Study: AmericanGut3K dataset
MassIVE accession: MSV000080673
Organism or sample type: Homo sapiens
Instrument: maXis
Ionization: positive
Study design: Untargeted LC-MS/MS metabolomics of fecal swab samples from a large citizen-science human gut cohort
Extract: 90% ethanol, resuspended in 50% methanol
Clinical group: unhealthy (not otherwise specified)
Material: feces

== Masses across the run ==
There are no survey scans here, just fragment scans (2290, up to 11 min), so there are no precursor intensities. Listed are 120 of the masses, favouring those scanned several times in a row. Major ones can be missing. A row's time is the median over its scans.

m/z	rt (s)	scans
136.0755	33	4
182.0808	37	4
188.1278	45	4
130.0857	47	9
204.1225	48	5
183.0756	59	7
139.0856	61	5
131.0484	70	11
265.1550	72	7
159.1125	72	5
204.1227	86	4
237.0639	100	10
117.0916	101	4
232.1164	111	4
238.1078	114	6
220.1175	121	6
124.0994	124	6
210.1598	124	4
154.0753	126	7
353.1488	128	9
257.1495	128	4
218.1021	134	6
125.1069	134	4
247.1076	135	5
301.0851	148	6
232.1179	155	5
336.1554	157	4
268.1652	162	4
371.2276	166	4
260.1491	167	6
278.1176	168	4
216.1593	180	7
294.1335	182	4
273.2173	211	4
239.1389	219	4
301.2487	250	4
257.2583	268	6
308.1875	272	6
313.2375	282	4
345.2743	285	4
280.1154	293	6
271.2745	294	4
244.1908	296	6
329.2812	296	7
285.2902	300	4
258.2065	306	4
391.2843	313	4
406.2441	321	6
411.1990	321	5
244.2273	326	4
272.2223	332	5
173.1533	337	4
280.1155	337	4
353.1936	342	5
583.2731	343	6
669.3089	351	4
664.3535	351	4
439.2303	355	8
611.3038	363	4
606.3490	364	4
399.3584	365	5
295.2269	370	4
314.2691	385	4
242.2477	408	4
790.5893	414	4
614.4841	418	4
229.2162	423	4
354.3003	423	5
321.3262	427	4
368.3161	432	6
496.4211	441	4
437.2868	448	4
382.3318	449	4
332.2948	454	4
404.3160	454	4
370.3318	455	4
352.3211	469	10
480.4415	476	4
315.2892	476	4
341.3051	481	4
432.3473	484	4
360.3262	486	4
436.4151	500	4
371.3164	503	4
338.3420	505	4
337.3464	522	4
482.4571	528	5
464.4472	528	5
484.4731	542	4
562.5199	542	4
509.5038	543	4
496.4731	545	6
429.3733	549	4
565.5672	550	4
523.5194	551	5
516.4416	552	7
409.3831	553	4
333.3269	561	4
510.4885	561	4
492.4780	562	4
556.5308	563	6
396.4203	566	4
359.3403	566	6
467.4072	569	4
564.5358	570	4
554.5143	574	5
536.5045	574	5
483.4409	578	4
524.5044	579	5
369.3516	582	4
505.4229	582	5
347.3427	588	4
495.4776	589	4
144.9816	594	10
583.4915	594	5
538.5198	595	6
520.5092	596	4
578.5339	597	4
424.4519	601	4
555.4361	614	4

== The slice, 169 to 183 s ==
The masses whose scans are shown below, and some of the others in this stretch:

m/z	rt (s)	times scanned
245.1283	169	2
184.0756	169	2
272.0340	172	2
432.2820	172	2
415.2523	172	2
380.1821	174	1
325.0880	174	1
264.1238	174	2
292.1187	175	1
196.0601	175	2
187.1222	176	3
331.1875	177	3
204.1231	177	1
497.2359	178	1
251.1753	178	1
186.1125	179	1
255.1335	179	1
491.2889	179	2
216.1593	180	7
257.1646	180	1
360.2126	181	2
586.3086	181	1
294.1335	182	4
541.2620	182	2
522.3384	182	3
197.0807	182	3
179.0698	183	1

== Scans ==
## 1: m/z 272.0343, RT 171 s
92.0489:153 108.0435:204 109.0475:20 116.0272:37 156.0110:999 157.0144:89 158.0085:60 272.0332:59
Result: By mass alone: 92.0489 C6H6N+. Candidate ion formulas, none certain: C9H10N3O5S+, score 0.13.

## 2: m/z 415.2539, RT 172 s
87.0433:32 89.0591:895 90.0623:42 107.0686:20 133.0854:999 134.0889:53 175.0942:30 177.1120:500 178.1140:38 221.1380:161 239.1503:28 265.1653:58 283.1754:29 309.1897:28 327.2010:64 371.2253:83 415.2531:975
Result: [M+H]+, C18H38O10, OCCOCCOCCOCCOCCOCCOCCOCCOCCO, Nonaethylene glycol [level 2]. (Organic oxygen compounds > Organooxygen compounds).
Fragment ions: m/z 415.2531 C18H39O10+ (precursor) | m/z 371.2253 C16H35O9+ loss of C2H4O | m/z 327.2010 C14H31O8+ (piece *OCCOCCOCCOCCOCCOCCOCCO) | m/z 309.1897 C14H29O7+ (piece *CCOCCOCCOCCOCCOCCOCCO) | m/z 283.1754 C12H27O7+ (piece *OCCOCCOCCOCCOCCOCCO) | m/z 221.1380 C10H21O5+ (piece *CCOCCOCCOCCOCCO) | m/z 177.1120 C8H17O4+ (piece *CCOCCOCCOCCO) | m/z 133.0854 C6H13O3+ (piece *CCOCCOCCO) | m/z 89.0591 C4H9O2+ (piece *CCOCCO) | m/z 87.0433 C4H7O2+

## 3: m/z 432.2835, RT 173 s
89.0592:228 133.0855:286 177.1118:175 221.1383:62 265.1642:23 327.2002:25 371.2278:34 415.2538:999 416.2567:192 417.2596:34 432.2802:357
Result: By mass alone: 133.0855 C6H13O3+, 89.0592 C4H9O2+. Commonly read as 133.0855 (polyethylene glycol unit), 89.0592 (polyethylene glycol unit), though other structures fit.

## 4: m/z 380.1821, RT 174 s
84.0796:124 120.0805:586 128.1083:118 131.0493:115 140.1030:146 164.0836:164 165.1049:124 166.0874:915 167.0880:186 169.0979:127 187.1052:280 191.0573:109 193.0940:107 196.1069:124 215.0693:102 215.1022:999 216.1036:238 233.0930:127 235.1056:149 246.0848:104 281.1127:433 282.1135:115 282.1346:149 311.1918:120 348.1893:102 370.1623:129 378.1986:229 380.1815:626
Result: Likely formula C18H25N3O6 ([M+H]+, ion C18H26N3O6+).
Structure candidates for C18H25N3O6 [M+H]+, most likely first: Val-Asp-Phe, CC(C)C(N)C(=O)NC(CC(=O)O)C(=O)NC(Cc1ccccc1)C(=O)O 0.14 | Asp-Val-Phe, CC(C)C(NC(=O)C(N)CC(=O)O)C(=O)NC(Cc1ccccc1)C(=O)O 0.14 | not listed 0.72
Fragment ions: m/z 380.1815 C18H26N3O6+ (precursor) | m/z 282.1346 C17H18N2O2+• | m/z 281.1127 C13H17N2O5+ loss of C5H9NO | m/z 246.0848 C9H14N2O6+• | m/z 215.1022 C9H15N2O4+ | m/z 215.0693 C13H11O3+ | m/z 196.1069 C9H14N3O2+ | m/z 191.0573 C10H9NO3+• | m/z 164.0836 C10H12O2+• | m/z 131.0493 C9H7O+ | m/z 120.0805 C8H10N+ | m/z 84.0796 C5H10N+

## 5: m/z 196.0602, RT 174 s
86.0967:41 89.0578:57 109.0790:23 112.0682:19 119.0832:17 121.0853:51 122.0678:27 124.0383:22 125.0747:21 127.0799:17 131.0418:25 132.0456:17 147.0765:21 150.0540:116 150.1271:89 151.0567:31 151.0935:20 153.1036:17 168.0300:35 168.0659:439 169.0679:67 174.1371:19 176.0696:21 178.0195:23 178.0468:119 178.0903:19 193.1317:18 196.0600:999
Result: Likely formula C9H9NO4 ([M+H]+, ion C9H10NO4+).
Structure candidates for C9H9NO4 [M+H]+, most likely first: 4-Hydroxyhippuric acid, O=C(O)CNC(=O)c1ccc(O)cc1 0.26 | not listed 0.74
Fragment ions: m/z 196.0600 C9H10NO4+ (precursor) | m/z 168.0659 C8H10NO3+ loss of CO | m/z 150.0540 C8H8NO2+ loss of CH2O2 | m/z 124.0383 C6H6NO2+ loss of C3H4O2

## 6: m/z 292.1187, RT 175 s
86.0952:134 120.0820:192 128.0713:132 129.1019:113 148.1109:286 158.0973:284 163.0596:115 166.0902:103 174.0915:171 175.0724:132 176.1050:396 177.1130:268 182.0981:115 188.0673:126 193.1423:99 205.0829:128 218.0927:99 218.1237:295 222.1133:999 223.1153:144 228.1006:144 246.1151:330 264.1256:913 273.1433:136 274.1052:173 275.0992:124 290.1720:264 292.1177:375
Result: By mass alone: 129.1019 C6H13N2O+.

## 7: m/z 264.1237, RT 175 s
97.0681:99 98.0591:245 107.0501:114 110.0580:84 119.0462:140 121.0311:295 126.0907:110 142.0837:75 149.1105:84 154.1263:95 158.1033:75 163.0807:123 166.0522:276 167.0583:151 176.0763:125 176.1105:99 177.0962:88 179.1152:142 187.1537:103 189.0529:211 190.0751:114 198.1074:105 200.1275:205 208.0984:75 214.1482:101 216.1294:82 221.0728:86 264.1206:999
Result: By mass alone: 126.0907 C7H12NO+.

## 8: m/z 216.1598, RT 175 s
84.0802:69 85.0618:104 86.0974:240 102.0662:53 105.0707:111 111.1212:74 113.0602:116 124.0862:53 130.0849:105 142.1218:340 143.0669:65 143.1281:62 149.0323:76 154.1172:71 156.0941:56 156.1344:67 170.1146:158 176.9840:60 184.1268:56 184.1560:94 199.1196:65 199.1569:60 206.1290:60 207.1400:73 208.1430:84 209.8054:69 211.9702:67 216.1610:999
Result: By mass alone: 84.0802 C5H10N+. Commonly read as 84.0802 (lysine or pipecolate immonium), though other structures fit.

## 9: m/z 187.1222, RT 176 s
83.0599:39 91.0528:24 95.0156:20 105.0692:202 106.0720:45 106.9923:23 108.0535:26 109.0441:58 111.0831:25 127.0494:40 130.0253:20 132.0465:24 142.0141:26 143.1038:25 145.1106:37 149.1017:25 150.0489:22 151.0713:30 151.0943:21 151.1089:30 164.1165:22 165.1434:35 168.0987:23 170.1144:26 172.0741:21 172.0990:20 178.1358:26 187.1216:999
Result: Precursor loses C2H2O to 145.1106. By mass alone: 105.0692 C8H9+, 83.0599 C4H7N2+.

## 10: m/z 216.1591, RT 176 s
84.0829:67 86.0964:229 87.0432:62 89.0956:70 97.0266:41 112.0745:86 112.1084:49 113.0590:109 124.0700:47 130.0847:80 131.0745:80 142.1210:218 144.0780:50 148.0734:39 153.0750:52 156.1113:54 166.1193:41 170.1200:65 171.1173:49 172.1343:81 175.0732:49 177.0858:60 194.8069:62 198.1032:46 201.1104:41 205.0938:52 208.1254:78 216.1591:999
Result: Likely formula C11H21NO3 ([M+H]+, ion C11H22NO3+).

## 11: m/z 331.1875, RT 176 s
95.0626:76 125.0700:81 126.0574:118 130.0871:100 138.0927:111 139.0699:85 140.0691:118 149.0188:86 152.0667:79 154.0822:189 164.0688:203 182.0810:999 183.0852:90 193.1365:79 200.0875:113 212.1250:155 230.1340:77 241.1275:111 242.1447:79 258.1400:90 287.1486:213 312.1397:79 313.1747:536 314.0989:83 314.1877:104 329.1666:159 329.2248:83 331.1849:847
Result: Best ion formula, uncertain: C15H27N2O6+. A better scan would help confirm this.
Structure candidates for C15H26N2O6 [M+H]+, most likely first: CC(C)CC(NC(=O)C1OC1C(=O)O)C(=O)NCCCCCO 0.11 | CCC(C)C(NC(=O)C1OC1C(=O)O)C(=O)NCCCCCO 0.03 | CC(C)CC(NC(=O)C1OC1C(=O)O)C(=O)NCCC(C)CO 0.03 | not listed 0.83
Fragment ions: m/z 331.1849 C15H27N2O6+ (precursor) | m/z 313.1747 C15H25N2O5+ loss of H2O | m/z 287.1486 C14H23O6+ loss of CH4N2 | m/z 182.0810 C9H12NO3+ | m/z 149.0188 C3H5N2O5+ | m/z 125.0700 C6H9N2O+

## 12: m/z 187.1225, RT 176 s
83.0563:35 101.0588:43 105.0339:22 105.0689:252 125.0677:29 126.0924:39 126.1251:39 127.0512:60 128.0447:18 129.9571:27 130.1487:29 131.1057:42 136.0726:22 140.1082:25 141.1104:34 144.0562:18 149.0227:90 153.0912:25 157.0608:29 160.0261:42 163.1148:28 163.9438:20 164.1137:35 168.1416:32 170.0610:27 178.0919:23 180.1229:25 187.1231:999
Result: By mass alone: 105.0689 C8H9+.

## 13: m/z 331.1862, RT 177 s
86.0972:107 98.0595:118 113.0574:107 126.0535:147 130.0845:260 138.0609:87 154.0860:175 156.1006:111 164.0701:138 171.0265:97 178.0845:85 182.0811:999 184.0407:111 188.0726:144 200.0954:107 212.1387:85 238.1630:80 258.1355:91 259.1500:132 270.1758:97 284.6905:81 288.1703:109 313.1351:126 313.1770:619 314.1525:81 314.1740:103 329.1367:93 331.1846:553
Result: Best ion formula, uncertain: C15H27N2O6+.

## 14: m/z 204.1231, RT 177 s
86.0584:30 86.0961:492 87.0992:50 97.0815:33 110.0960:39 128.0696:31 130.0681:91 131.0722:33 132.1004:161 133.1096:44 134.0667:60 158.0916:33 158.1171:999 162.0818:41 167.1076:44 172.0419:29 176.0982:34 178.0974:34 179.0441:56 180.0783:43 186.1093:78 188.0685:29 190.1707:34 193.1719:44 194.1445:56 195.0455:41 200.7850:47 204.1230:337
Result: The ion is C9H18NO4+. This ion alone may not settle the call.
Fragment ions: m/z 204.1230 C9H18NO4+ (precursor) | m/z 158.1171 C8H16NO2+ loss of CH2O2 | m/z 86.0961 C5H12N+

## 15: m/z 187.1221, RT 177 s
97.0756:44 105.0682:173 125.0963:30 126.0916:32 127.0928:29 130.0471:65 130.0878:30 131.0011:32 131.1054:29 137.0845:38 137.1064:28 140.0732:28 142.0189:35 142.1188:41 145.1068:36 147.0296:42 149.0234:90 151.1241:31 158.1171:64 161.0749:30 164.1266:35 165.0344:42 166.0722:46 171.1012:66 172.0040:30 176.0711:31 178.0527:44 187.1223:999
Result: By mass alone: 125.0963 C8H13O+, 97.0756 C5H9N2+.

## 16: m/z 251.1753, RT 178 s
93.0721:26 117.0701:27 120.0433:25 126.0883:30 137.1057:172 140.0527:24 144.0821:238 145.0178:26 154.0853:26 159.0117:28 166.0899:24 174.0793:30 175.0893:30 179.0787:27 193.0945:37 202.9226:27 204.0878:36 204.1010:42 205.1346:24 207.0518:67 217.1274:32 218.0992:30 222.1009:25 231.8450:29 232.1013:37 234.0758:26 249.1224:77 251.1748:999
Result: Best ion formula, uncertain: C14H23N2O2+.

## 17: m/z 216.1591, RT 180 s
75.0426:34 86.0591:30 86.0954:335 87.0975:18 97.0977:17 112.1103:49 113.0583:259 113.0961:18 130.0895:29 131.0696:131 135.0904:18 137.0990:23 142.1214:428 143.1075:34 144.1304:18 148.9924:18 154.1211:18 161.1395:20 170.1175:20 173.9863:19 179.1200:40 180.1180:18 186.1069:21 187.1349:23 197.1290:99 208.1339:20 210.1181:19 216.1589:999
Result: Likely formula C11H21NO3 ([M+H]+, ion C11H22NO3+).
Fragment ions: m/z 216.1589 C11H22NO3+ (precursor) | m/z 170.1175 C9H16NO2+ loss of C2H6O | m/z 142.1214 C8H16NO+ loss of C3H6O2 | m/z 131.0696 C6H11O3+ loss of C5H11N | m/z 113.0961 C7H13O+ | m/z 86.0954 C5H12N+ | m/z 86.0591 C4H8NO+

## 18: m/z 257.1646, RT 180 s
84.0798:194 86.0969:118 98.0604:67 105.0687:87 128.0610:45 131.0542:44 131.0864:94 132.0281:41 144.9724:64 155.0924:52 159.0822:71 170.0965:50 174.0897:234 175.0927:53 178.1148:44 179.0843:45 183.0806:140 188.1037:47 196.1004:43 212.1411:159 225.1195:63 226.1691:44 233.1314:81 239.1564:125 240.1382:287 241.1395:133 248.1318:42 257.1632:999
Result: Likely formula C16H20N2O ([M+H]+, ion C16H21N2O+).

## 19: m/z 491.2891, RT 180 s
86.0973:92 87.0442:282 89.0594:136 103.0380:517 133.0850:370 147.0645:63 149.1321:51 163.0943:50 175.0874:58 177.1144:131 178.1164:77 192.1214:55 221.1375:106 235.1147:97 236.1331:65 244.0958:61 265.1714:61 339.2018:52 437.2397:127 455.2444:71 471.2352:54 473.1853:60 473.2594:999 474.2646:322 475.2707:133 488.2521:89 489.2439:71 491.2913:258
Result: By mass alone: 149.1321 C11H17+, 103.0380 C4H7O3+, 89.0594 C4H9O2+, 87.0442 C4H7O2+.

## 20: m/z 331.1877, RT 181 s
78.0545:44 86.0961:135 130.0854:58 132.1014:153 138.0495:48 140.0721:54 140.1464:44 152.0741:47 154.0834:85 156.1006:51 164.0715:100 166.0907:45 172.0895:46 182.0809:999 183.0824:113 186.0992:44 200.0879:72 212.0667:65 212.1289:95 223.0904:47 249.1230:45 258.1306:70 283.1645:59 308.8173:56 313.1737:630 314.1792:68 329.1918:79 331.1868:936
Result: Best ion formula, uncertain: C15H27N2O6+. A better scan would help confirm this.
Structure candidates for C15H26N2O6 [M+H]+, most likely first: CC(C)CC(NC(=O)C1OC1C(=O)O)C(=O)NCCCCCO 0.09 | CCC(C)C(NC(=O)C1OC1C(=O)O)C(=O)NCCCCCO 0.03 | not listed 0.88
Fragment ions: m/z 331.1868 C15H27N2O6+ (precursor) | m/z 313.1737 C15H25N2O5+ loss of H2O | m/z 283.1645 C14H23N2O4+ loss of CH4O2 | m/z 249.1230 C13H17N2O3+ | m/z 182.0809 C9H12NO3+ | m/z 156.1006 C8H14NO2+ | m/z 132.1014 C6H14NO2+ | m/z 130.0854 C6H12NO2+ | m/z 86.0961 C5H12N+ | m/z 78.0545 C2H8NO2+

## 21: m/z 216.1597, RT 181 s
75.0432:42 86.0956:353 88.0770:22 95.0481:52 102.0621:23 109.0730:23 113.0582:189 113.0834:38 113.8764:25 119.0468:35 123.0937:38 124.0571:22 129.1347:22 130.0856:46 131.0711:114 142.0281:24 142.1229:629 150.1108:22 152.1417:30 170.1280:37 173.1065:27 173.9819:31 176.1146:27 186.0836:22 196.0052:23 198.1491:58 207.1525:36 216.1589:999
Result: Likely formula C11H21NO3 ([M+H]+, ion C11H22NO3+).
Fragment ions: m/z 216.1589 C11H22NO3+ (precursor) | m/z 198.1491 C11H20NO2+ loss of H2O | m/z 142.1229 C8H16NO+ loss of C3H6O2 | m/z 130.0856 C6H12NO2+ loss of C5H10O | m/z 95.0481 C6H7O+ | m/z 86.0956 C5H12N+ | m/z 75.0432 C3H7O2+

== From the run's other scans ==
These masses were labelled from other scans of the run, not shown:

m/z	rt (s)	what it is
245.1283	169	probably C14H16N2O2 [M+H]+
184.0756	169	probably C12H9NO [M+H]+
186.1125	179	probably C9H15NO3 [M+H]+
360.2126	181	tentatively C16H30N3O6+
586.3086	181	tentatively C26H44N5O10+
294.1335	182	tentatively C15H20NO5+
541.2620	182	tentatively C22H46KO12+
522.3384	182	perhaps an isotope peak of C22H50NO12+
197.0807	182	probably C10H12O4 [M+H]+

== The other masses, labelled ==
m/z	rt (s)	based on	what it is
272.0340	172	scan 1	unassigned
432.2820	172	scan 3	unassigned
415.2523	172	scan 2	putatively Nonaethylene glycol, C18H38O10 [M+H]+, usually a lab contaminant
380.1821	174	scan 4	probably C18H25N3O6 [M+H]+
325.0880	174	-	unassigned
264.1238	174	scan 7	unassigned
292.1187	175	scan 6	unassigned
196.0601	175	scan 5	probably C9H9NO4 [M+H]+
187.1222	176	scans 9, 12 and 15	unassigned
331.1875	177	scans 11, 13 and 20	tentatively C15H27N2O6+
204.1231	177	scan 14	probably C9H18NO4+
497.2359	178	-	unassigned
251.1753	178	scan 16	tentatively C14H23N2O2+
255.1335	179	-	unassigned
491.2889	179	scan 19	unassigned
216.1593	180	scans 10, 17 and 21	probably C11H21NO3 [M+H]+
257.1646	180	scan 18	probably C16H20N2O [M+H]+
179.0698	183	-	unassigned